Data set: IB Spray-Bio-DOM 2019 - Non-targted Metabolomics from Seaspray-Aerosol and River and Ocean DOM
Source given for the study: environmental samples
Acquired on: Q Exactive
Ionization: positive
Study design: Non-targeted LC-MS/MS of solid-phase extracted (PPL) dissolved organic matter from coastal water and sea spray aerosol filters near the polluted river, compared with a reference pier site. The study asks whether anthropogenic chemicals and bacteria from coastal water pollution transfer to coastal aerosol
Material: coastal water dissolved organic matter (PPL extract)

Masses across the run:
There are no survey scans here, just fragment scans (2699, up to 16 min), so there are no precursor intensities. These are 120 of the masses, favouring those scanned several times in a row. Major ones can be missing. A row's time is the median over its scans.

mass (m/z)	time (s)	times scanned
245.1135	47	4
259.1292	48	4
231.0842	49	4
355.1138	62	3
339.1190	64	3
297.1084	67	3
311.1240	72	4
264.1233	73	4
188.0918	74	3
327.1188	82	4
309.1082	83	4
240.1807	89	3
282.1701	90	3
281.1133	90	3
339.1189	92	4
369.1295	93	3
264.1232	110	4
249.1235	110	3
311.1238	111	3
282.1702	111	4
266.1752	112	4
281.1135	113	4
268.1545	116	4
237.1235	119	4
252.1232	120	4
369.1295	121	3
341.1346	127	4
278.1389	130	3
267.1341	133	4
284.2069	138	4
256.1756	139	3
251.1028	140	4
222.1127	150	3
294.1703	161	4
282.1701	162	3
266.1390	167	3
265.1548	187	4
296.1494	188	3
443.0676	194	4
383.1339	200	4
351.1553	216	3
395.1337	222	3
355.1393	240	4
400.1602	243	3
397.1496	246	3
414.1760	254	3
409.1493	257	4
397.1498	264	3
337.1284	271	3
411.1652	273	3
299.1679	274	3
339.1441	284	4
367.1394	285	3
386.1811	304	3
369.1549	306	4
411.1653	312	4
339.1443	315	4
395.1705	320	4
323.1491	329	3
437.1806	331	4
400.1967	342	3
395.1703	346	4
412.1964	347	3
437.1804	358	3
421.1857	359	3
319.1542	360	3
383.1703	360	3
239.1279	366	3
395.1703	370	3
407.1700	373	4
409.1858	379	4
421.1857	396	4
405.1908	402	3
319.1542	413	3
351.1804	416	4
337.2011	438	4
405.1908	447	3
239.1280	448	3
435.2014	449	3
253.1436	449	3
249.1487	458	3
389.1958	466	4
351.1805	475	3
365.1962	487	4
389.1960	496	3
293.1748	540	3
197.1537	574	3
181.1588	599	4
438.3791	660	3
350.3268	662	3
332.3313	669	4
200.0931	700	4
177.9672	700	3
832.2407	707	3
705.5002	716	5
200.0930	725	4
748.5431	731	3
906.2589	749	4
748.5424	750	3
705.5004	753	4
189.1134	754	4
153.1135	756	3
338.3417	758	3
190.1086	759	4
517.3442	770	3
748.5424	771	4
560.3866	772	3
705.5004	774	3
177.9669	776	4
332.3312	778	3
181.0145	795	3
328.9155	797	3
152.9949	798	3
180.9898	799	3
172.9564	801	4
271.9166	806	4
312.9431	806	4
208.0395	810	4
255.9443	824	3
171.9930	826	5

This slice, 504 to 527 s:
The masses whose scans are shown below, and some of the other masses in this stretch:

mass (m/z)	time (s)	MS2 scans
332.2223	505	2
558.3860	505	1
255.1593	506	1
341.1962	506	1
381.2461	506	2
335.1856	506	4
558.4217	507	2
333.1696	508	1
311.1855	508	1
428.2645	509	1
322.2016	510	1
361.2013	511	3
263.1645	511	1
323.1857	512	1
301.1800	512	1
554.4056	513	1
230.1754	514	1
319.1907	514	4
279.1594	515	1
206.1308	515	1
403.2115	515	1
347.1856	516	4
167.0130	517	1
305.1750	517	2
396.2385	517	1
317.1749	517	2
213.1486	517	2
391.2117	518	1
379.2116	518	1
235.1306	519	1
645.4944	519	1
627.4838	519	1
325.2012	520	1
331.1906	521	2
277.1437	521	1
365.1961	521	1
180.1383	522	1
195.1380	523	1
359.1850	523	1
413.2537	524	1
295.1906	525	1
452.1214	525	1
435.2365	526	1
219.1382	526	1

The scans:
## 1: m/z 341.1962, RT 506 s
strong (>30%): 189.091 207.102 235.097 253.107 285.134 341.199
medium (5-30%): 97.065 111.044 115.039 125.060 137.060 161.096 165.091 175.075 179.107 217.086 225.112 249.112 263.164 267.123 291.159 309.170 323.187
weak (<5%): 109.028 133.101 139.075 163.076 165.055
Likely formula C18H28O6 ([M+H]+, ion C18H29O6+). (p = 0.75).
Peaks:
  341.199: precursor
  309.170: C17H25O5+ (CH4O lost)
  291.159: C17H23O4+
  285.134: C14H21O6+ (C4H8 lost)
  267.123: C14H19O5+ (C4H10O lost)
  263.164: C16H23O3+ (C2H6O3 lost)
  253.107: C13H17O5+ (C5H12O lost)
  225.112: C12H17O4+
  207.102: C12H15O3+
  179.107: C11H15O2+
  175.075: C11H11O2+
  165.091: C10H13O2+
  163.076: C10H11O2+
  161.096: C11H13O+
  137.060: C8H9O2+
  125.060: C7H9O2+
  115.039: C5H7O3+
  111.044: C6H7O2+
  97.065: C6H9O+

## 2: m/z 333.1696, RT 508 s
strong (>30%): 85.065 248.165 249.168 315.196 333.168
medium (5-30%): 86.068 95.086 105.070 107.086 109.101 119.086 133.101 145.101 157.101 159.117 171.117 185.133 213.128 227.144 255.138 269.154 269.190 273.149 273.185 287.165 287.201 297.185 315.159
The ion is C19H25O5+. (p = 1.00).
Peaks:
  333.168: precursor
  315.159: C19H23O4+ (H2O lost)
  287.165: C18H23O3+ (CH2O2 lost)
  273.149: C17H21O3+ (C2H4O2 lost)
  269.154: C18H21O2+ (CH2O2 + H2O lost)
  255.138: C17H19O2+ (C2H6O3 lost)
  227.144: C16H19O+
  213.128: C15H17O+
  185.133: C14H17+
  171.117: C13H15+
  159.117: C12H15+
  157.101: C12H13+
  133.101: C10H13+
  119.086: C9H11+
  109.101: C8H13+
  107.086: C8H11+
  105.070: C8H9+
  95.086: C7H11+
  85.065: C5H9O+

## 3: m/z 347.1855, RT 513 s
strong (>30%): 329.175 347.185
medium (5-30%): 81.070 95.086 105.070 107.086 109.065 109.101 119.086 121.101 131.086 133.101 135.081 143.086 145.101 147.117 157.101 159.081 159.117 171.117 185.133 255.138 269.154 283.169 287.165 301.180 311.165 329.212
The ion is C20H27O5+. (p = 1.00).
Peaks:
  347.185: precursor
  329.175: C20H25O4+ (H2O lost)
  311.165: C20H23O3+ (2 H2O lost)
  301.180: C19H25O3+ (CH2O2 lost)
  287.165: C18H23O3+ (C2H4O2 lost)
  283.169: C19H23O2+ (CH2O2 + H2O lost)
  269.154: C18H21O2+ (C2H6O3 lost)
  255.138: C17H19O2+ (C3H8O3 lost)
  185.133: C14H17+
  171.117: C13H15+
  159.117: C12H15+
  159.081: C11H11O+
  157.101: C12H13+
  147.117: C11H15+
  143.086: C11H11+
  135.081: C9H11O+
  133.101: C10H13+
  131.086: C10H11+
  121.101: C9H13+
  119.086: C9H11+
  109.101: C8H13+
  109.065: C7H9O+
  107.086: C8H11+
  105.070: C8H9+
  95.086: C7H11+
  81.070: C6H9+

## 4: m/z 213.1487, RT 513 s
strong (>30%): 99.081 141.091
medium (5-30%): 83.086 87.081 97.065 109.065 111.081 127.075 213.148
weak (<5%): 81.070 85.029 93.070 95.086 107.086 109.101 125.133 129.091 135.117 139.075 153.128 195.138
The ion is C12H21O3+. (p = 1.00).
Peaks:
  213.148: precursor
  195.138: C12H19O2+ (H2O lost)
  141.091: C8H13O2+ (C4H8O lost)
  129.091: C7H13O2+ (C5H8O lost)
  127.075: C7H11O2+ (C5H10O lost)
  111.081: C7H11O+
  109.065: C7H9O+
  99.081: C6H11O+
  97.065: C6H9O+
  87.081: C5H11O+
  83.086: C6H11+
  81.070: C6H9+

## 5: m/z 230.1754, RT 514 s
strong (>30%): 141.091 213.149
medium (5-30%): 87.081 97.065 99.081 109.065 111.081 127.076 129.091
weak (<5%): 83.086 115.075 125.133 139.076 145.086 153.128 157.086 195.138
Likely formula C12H20O3 ([M+NH4]+, ion C12H24NO3+). (p = 0.94).
Peaks:
  213.149: C12H21O3+ (NH3 lost)
  195.138: C12H19O2+ (H2O + NH3 lost)
  141.091: C8H13O2+ (C4H11NO lost)
  129.091: C7H13O2+
  127.076: C7H11O2+
  115.075: C6H11O2+
  111.081: C7H11O+
  109.065: C7H9O+
  99.081: C6H11O+
  97.065: C6H9O+
  87.081: C5H11O+

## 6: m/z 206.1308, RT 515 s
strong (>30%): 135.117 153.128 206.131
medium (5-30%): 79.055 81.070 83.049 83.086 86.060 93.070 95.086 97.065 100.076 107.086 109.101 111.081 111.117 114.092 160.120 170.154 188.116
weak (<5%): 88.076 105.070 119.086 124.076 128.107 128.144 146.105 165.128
Tentative composition C10H21ClNO+. (p = 0.80).
Peaks:
  206.131: precursor
  170.154: C10H20NO+ (HCl lost)
  128.144: C8H18N+ (C2H3ClO lost)
  128.107: C7H14NO+ (C3H7Cl lost)
  114.092: C6H12NO+ (C4H9Cl lost)
  111.117: C8H15+ (C2H6ClNO lost)
  111.081: C7H11O+
  109.101: C8H13+
  107.086: C8H11+
  100.076: C5H10NO+
  97.065: C6H9O+
  95.086: C7H11+
  93.070: C7H9+
  88.076: C4H10NO+
  86.060: C4H8NO+
  83.086: C6H11+
  83.049: C5H7O+
  81.070: C6H9+
  79.055: C6H7+

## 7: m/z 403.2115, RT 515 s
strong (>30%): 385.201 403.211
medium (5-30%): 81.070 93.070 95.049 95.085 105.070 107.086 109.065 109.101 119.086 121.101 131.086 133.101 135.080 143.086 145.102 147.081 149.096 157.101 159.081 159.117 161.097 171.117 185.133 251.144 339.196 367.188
The ion is C23H31O6+. (p = 0.99).
Peaks:
  403.211: precursor
  385.201: C23H29O5+ (H2O lost)
  339.196: C22H27O3+ (CH2O2 + H2O lost)
  251.144: C18H19O+
  185.133: C14H17+
  171.117: C13H15+
  161.097: C11H13O+
  159.117: C12H15+
  159.081: C11H11O+
  157.101: C12H13+
  149.096: C10H13O+
  147.081: C10H11O+
  143.086: C11H11+
  135.080: C9H11O+
  133.101: C10H13+
  131.086: C10H11+
  121.101: C9H13+
  119.086: C9H11+
  109.101: C8H13+
  109.065: C7H9O+
  107.086: C8H11+
  105.070: C8H9+
  95.085: C7H11+
  95.049: C6H7O+
  93.070: C7H9+
  81.070: C6H9+

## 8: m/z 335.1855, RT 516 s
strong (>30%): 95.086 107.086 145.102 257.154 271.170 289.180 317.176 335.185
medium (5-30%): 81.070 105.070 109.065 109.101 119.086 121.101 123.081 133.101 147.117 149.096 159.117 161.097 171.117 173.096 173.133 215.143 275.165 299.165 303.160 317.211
The ion is C19H27O5+. (p = 1.00).
Peaks:
  335.185: precursor
  317.176: C19H25O4+ (H2O lost)
  303.160: C18H23O4+ (CH4O lost)
  299.165: C19H23O3+ (2 H2O lost)
  289.180: C18H25O3+ (CH2O2 lost)
  275.165: C17H23O3+ (C2H4O2 lost)
  271.170: C18H23O2+ (CH2O2 + H2O lost)
  257.154: C17H21O2+ (C2H6O3 lost)
  215.143: C15H19O+
  173.133: C13H17+
  173.096: C12H13O+
  171.117: C13H15+
  161.097: C11H13O+
  159.117: C12H15+
  149.096: C10H13O+
  147.117: C11H15+
  133.101: C10H13+
  123.081: C8H11O+
  121.101: C9H13+
  119.086: C9H11+
  109.101: C8H13+
  109.065: C7H9O+
  107.086: C8H11+
  105.070: C8H9+
  95.086: C7H11+
  81.070: C6H9+

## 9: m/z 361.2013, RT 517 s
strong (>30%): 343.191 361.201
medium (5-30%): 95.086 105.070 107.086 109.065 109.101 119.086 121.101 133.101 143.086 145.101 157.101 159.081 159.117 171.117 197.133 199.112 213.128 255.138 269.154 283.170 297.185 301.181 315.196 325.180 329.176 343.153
The ion is C21H29O5+. (p = 1.00).
Peaks:
  361.201: precursor
  343.191: C21H27O4+ (H2O lost)
  329.176: C20H25O4+ (CH4O lost)
  325.180: C21H25O3+ (2 H2O lost)
  315.196: C20H27O3+ (CH2O2 lost)
  301.181: C19H25O3+ (C2H4O2 lost)
  297.185: C20H25O2+ (CH2O2 + H2O lost)
  283.170: C19H23O2+ (C2H6O3 lost)
  269.154: C18H21O2+ (C3H8O3 lost)
  255.138: C17H19O2+
  213.128: C15H17O+
  199.112: C14H15O+
  197.133: C15H17+
  171.117: C13H15+
  159.117: C12H15+
  159.081: C11H11O+
  157.101: C12H13+
  143.086: C11H11+
  133.101: C10H13+
  121.101: C9H13+
  119.086: C9H11+
  109.101: C8H13+
  109.065: C7H9O+
  107.086: C8H11+
  105.070: C8H9+
  95.086: C7H11+

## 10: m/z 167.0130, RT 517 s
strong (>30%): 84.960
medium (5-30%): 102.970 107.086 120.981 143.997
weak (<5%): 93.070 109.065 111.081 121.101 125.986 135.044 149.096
Reads as inorganic or metal-containing ion. (p = 0.80)

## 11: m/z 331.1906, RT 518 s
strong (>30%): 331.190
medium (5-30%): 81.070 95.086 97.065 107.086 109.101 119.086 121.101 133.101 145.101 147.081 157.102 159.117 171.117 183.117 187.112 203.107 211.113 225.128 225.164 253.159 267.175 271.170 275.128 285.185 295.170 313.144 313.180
The ion is C20H27O4+. (p = 0.99).
Peaks:
  331.190: precursor
  313.180: C20H25O3+ (H2O lost)
  295.170: C20H23O2+ (2 H2O lost)
  285.185: C19H25O2+ (CH2O2 lost)
  275.128: C16H19O4+ (C4H8 lost)
  271.170: C18H23O2+ (C2H4O2 lost)
  267.175: C19H23O+ (CH2O2 + H2O lost)
  253.159: C18H21O+ (C2H6O3 lost)
  225.164: C17H21+
  225.128: C16H17O+
  211.113: C15H15O+
  203.107: C13H15O2+
  187.112: C13H15O+
  183.117: C14H15+
  171.117: C13H15+
  159.117: C12H15+
  157.102: C12H13+
  147.081: C10H11O+
  133.101: C10H13+
  121.101: C9H13+
  119.086: C9H11+
  109.101: C8H13+
  107.086: C8H11+
  97.065: C6H9O+
  95.086: C7H11+
  81.070: C6H9+

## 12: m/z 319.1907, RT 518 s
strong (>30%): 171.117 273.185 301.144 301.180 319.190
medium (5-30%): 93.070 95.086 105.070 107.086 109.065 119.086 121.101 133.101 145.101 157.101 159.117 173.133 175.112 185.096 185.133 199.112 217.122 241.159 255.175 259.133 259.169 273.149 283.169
The ion is C19H27O4+. (p = 1.00).
Peaks:
  319.190: precursor
  301.180: C19H25O3+ (H2O lost)
  283.169: C19H23O2+ (2 H2O lost)
  273.185: C18H25O2+ (CH2O2 lost)
  273.149: C17H21O3+ (C2H6O lost)
  259.169: C17H23O2+ (C2H4O2 lost)
  259.133: C16H19O3+ (C3H8O lost)
  255.175: C18H23O+ (CH2O2 + H2O lost)
  241.159: C17H21O+ (C2H6O3 lost)
  217.122: C14H17O2+
  199.112: C14H15O+
  185.133: C14H17+
  185.096: C13H13O+
  175.112: C12H15O+
  173.133: C13H17+
  171.117: C13H15+
  159.117: C12H15+
  157.101: C12H13+
  133.101: C10H13+
  121.101: C9H13+
  119.086: C9H11+
  109.065: C7H9O+
  107.086: C8H11+
  105.070: C8H9+
  95.086: C7H11+
  93.070: C7H9+

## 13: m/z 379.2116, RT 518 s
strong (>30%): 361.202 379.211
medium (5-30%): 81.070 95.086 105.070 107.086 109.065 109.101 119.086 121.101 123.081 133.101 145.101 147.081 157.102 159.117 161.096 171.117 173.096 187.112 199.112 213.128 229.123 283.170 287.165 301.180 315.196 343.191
Likely formula C21H30O6 ([M+H]+, ion C21H31O6+). (p = 0.85).
Peaks:
  379.211: precursor
  361.202: C21H29O5+ (H2O lost)
  343.191: C21H27O4+ (2 H2O lost)
  315.196: C20H27O3+ (CH2O2 + H2O lost)
  301.180: C19H25O3+ (C2H6O3 lost)
  287.165: C18H23O3+ (C3H8O3 lost)
  283.170: C19H23O2+
  229.123: C15H17O2+
  213.128: C15H17O+
  199.112: C14H15O+
  187.112: C13H15O+
  173.096: C12H13O+
  171.117: C13H15+
  161.096: C11H13O+
  159.117: C12H15+
  157.102: C12H13+
  147.081: C10H11O+
  133.101: C10H13+
  123.081: C8H11O+
  121.101: C9H13+
  119.086: C9H11+
  109.101: C8H13+
  109.065: C7H9O+
  107.086: C8H11+
  105.070: C8H9+
  95.086: C7H11+
  81.070: C6H9+

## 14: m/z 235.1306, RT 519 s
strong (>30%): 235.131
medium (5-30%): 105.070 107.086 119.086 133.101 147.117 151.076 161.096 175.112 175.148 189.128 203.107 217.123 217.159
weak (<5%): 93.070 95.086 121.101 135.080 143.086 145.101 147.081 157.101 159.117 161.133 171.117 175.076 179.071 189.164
Appears at about the same time as scan 5, and together they fit one molecule, C12H20O3, as [M+NH4]+ there and [M+Na]+ here. So this ion is probably C12H20NaO3+.
Peaks:
  235.131: precursor
  175.112: C12H15O+
  161.133: C12H17+
  161.096: C11H13O+
  159.117: C12H15+
  157.101: C12H13+
  151.076: C9H11O2+
  147.117: C11H15+
  147.081: C10H11O+
  143.086: C11H11+
  135.080: C9H11O+
  133.101: C10H13+
  121.101: C9H13+
  119.086: C9H11+
  107.086: C8H11+
  105.070: C8H9+
  95.086: C7H11+
  93.070: C7H9+

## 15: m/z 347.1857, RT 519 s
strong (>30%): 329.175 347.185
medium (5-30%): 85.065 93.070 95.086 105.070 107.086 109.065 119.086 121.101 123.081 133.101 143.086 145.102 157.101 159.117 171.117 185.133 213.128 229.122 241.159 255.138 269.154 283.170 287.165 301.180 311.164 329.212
The ion is C20H27O5+. (p = 1.00).
Peaks:
  347.185: precursor
  329.175: C20H25O4+ (H2O lost)
  311.164: C20H23O3+ (2 H2O lost)
  301.180: C19H25O3+ (CH2O2 lost)
  287.165: C18H23O3+ (C2H4O2 lost)
  283.170: C19H23O2+ (CH2O2 + H2O lost)
  269.154: C18H21O2+ (C2H6O3 lost)
  255.138: C17H19O2+ (C3H8O3 lost)
  241.159: C17H21O+
  229.122: C15H17O2+
  213.128: C15H17O+
  185.133: C14H17+
  171.117: C13H15+
  159.117: C12H15+
  157.101: C12H13+
  143.086: C11H11+
  133.101: C10H13+
  123.081: C8H11O+
  121.101: C9H13+
  119.086: C9H11+
  109.065: C7H9O+
  107.086: C8H11+
  105.070: C8H9+
  95.086: C7H11+
  93.070: C7H9+
  85.065: C5H9O+

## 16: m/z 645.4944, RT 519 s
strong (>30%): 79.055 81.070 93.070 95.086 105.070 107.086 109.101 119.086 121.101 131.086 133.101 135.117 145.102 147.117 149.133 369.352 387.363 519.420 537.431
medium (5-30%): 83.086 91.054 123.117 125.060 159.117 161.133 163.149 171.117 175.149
Tentative composition C36H69O9+. This ion alone may not settle the call. (p = 0.76).
Peaks:
  175.149: C13H19+
  171.117: C13H15+
  163.149: C12H19+
  161.133: C12H17+
  159.117: C12H15+
  149.133: C11H17+
  147.117: C11H15+
  135.117: C10H15+
  133.101: C10H13+
  131.086: C10H11+
  125.060: C7H9O2+
  123.117: C9H15+
  121.101: C9H13+
  119.086: C9H11+
  109.101: C8H13+
  107.086: C8H11+
  105.070: C8H9+
  95.086: C7H11+
  93.070: C7H9+
  91.054: C7H7+
  83.086: C6H11+
  81.070: C6H9+
  79.055: C6H7+

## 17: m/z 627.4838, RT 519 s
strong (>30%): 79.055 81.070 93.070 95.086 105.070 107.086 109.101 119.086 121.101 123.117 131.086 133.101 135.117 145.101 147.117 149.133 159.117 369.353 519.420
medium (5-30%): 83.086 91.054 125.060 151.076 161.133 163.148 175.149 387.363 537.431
Likely formula C36H66O8 ([M+H]+, ion C36H67O8+). (p = 0.84).
Peaks:
  537.431: C36H57O3+
  387.363: C27H47O+
  175.149: C13H19+
  163.148: C12H19+
  161.133: C12H17+
  159.117: C12H15+
  151.076: C9H11O2+
  149.133: C11H17+
  147.117: C11H15+
  135.117: C10H15+
  133.101: C10H13+
  131.086: C10H11+
  125.060: C7H9O2+
  123.117: C9H15+
  121.101: C9H13+
  119.086: C9H11+
  109.101: C8H13+
  107.086: C8H11+
  105.070: C8H9+
  95.086: C7H11+
  93.070: C7H9+
  91.054: C7H7+
  83.086: C6H11+
  81.070: C6H9+
  79.055: C6H7+

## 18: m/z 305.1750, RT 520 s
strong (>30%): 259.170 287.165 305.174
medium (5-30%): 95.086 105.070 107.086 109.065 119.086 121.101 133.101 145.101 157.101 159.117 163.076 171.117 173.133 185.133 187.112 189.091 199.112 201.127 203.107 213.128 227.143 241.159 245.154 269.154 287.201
The ion is C18H25O4+. (p = 1.00).
Peaks:
  305.174: precursor
  287.165: C18H23O3+ (H2O lost)
  269.154: C18H21O2+ (2 H2O lost)
  259.170: C17H23O2+ (CH2O2 lost)
  245.154: C16H21O2+ (C2H4O2 lost)
  241.159: C17H21O+ (CH2O2 + H2O lost)
  227.143: C16H19O+ (C2H6O3 lost)
  213.128: C15H17O+ (C3H8O3 lost)
  203.107: C13H15O2+
  201.127: C14H17O+
  199.112: C14H15O+
  189.091: C12H13O2+
  187.112: C13H15O+
  185.133: C14H17+
  173.133: C13H17+
  171.117: C13H15+
  163.076: C10H11O2+
  159.117: C12H15+
  157.101: C12H13+
  133.101: C10H13+
  121.101: C9H13+
  119.086: C9H11+
  109.065: C7H9O+
  107.086: C8H11+
  105.070: C8H9+
  95.086: C7H11+

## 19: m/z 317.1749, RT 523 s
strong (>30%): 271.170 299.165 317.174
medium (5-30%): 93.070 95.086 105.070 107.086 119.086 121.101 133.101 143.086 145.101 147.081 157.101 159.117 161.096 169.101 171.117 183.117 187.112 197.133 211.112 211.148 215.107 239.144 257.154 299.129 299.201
The ion is C19H25O4+. (p = 1.00).
Peaks:
  317.174: precursor
  299.165: C19H23O3+ (H2O lost)
  271.170: C18H23O2+ (CH2O2 lost)
  257.154: C17H21O2+ (C2H4O2 lost)
  239.144: C17H19O+ (C2H6O3 lost)
  215.107: C14H15O2+
  211.148: C16H19+
  211.112: C15H15O+
  197.133: C15H17+
  187.112: C13H15O+
  183.117: C14H15+
  171.117: C13H15+
  169.101: C13H13+
  161.096: C11H13O+
  159.117: C12H15+
  157.101: C12H13+
  147.081: C10H11O+
  143.086: C11H11+
  133.101: C10H13+
  121.101: C9H13+
  119.086: C9H11+
  107.086: C8H11+
  105.070: C8H9+
  95.086: C7H11+
  93.070: C7H9+

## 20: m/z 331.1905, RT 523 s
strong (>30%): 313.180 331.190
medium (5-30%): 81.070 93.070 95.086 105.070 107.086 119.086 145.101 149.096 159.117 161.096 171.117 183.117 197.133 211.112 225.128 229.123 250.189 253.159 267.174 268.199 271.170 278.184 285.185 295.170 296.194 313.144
The ion is C20H27O4+. (p = 0.97).
Peaks:
  331.190: precursor
  313.180: C20H25O3+ (H2O lost)
  295.170: C20H23O2+ (2 H2O lost)
  285.185: C19H25O2+ (CH2O2 lost)
  271.170: C18H23O2+ (C2H4O2 lost)
  267.174: C19H23O+ (CH2O2 + H2O lost)
  253.159: C18H21O+ (C2H6O3 lost)
  229.123: C15H17O2+
  225.128: C16H17O+
  211.112: C15H15O+
  197.133: C15H17+
  183.117: C14H15+
  171.117: C13H15+
  161.096: C11H13O+
  159.117: C12H15+
  149.096: C10H13O+
  119.086: C9H11+
  107.086: C8H11+
  105.070: C8H9+
  95.086: C7H11+
  93.070: C7H9+
  81.070: C6H9+

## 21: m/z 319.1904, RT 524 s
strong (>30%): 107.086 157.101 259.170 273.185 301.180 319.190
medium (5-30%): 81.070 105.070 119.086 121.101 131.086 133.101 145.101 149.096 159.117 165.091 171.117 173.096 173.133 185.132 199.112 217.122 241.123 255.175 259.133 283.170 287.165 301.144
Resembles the [M+H]+ spectrum of 3,8,12,16-tetramethyl-7,18-dioxatricyclo[13.3.0.06,8]octadeca-2,11,15-trien-17-one (CC1=CCCC2(C)OC2CCC(C)=CC2OC(=O)C(C)=C2CC1, m/z 317.2111); the precursor differs by +O -CH2. So [M+H]+ of C19H26O4. The formula is firmer than the structure.
Peaks:
  319.190: precursor
  301.180: C19H25O3+ (H2O lost)
  283.170: C19H23O2+ (2 H2O lost)
  273.185: C18H25O2+ (CH2O2 lost)
  259.170: C17H23O2+ (C2H4O2 lost)
  255.175: C18H23O+ (CH2O2 + H2O lost)
  241.123: C16H17O2+
  199.112: C14H15O+
  185.132: C14H17+
  173.133: C13H17+
  173.096: C12H13O+
  171.117: C13H15+
  165.091: C10H13O2+
  159.117: C12H15+
  157.101: C12H13+
  149.096: C10H13O+
  133.101: C10H13+
  131.086: C10H11+
  121.101: C9H13+
  119.086: C9H11+
  107.086: C8H11+
  105.070: C8H9+
  81.070: C6H9+

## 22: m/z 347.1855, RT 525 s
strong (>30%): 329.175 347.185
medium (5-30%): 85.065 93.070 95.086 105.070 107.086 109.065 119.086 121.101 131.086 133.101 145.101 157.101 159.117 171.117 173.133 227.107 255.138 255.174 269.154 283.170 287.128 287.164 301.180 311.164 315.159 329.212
The ion is C20H27O5+. (p = 0.99).
Peaks:
  347.185: precursor
  329.175: C20H25O4+ (H2O lost)
  315.159: C19H23O4+ (CH4O lost)
  311.164: C20H23O3+ (2 H2O lost)
  301.180: C19H25O3+ (CH2O2 lost)
  287.164: C18H23O3+ (C2H4O2 lost)
  287.128: C17H19O4+ (C3H8O lost)
  283.170: C19H23O2+ (CH2O2 + H2O lost)
  269.154: C18H21O2+ (C2H6O3 lost)
  255.174: C18H23O+ (C2H4O4 lost)
  255.138: C17H19O2+ (C3H8O3 lost)
  227.107: C15H15O2+
  173.133: C13H17+
  171.117: C13H15+
  159.117: C12H15+
  157.101: C12H13+
  133.101: C10H13+
  131.086: C10H11+
  121.101: C9H13+
  119.086: C9H11+
  109.065: C7H9O+
  107.086: C8H11+
  105.070: C8H9+
  95.086: C7H11+
  93.070: C7H9+
  85.065: C5H9O+

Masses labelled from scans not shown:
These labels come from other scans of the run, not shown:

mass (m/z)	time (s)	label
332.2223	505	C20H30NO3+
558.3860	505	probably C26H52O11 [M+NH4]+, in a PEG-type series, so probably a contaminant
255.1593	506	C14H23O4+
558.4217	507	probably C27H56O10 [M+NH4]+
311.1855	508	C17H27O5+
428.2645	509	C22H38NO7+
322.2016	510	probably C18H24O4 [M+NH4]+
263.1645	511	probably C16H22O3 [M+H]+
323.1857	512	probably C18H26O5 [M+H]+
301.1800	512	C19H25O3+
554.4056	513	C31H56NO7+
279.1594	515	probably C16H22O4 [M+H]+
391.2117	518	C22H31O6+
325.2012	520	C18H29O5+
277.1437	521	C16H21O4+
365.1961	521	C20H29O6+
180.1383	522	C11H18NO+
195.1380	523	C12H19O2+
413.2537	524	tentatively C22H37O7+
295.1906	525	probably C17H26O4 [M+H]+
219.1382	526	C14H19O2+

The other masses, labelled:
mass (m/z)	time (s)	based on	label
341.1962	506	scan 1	probably C18H28O6 [M+H]+
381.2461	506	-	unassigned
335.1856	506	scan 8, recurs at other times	C19H27O5+ (perhaps background, or a peak's tail)
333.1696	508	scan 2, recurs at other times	C19H25O5+ (perhaps background, or a peak's tail)
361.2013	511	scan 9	C21H29O5+
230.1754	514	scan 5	probably C12H20O3 [M+NH4]+
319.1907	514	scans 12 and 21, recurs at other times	probably C19H26O4 [M+H]+ (perhaps background, or a peak's tail)
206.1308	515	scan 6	tentatively C10H21ClNO+
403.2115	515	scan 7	C23H31O6+
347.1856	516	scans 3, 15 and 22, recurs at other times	C20H27O5+ (perhaps background, or a peak's tail)
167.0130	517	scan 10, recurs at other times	probably an inorganic or metal-containing ion (perhaps background, or a peak's tail)
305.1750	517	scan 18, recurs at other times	C18H25O4+ (perhaps background, or a peak's tail)
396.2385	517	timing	probably [M+NH4]+ of the molecule that gives 379.2116 (C21H30O6)
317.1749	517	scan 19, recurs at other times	C19H25O4+ (perhaps background, or a peak's tail)
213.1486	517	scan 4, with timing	probably [M+H]+ of the molecule that gives 230.1754 (C12H20O3)
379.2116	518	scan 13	probably C21H30O6 [M+H]+
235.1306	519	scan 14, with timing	probably [M+Na]+ of the molecule that gives 230.1754 (C12H20O3)
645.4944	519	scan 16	tentatively C36H69O9+
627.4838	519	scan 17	probably C36H66O8 [M+H]+
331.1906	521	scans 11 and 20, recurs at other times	C20H27O4+ (perhaps background, or a peak's tail)
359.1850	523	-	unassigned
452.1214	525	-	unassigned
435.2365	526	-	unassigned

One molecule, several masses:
- At 514 s, 3 masses probably come from one molecule, C12H20O3: 230.1754 [M+NH4]+, 213.1486 [M+H]+ and 235.1306 [M+Na]+.
- At 518 s, 2 masses probably come from one molecule, C21H30O6: 379.2116 [M+H]+ and 396.2385 [M+NH4]+.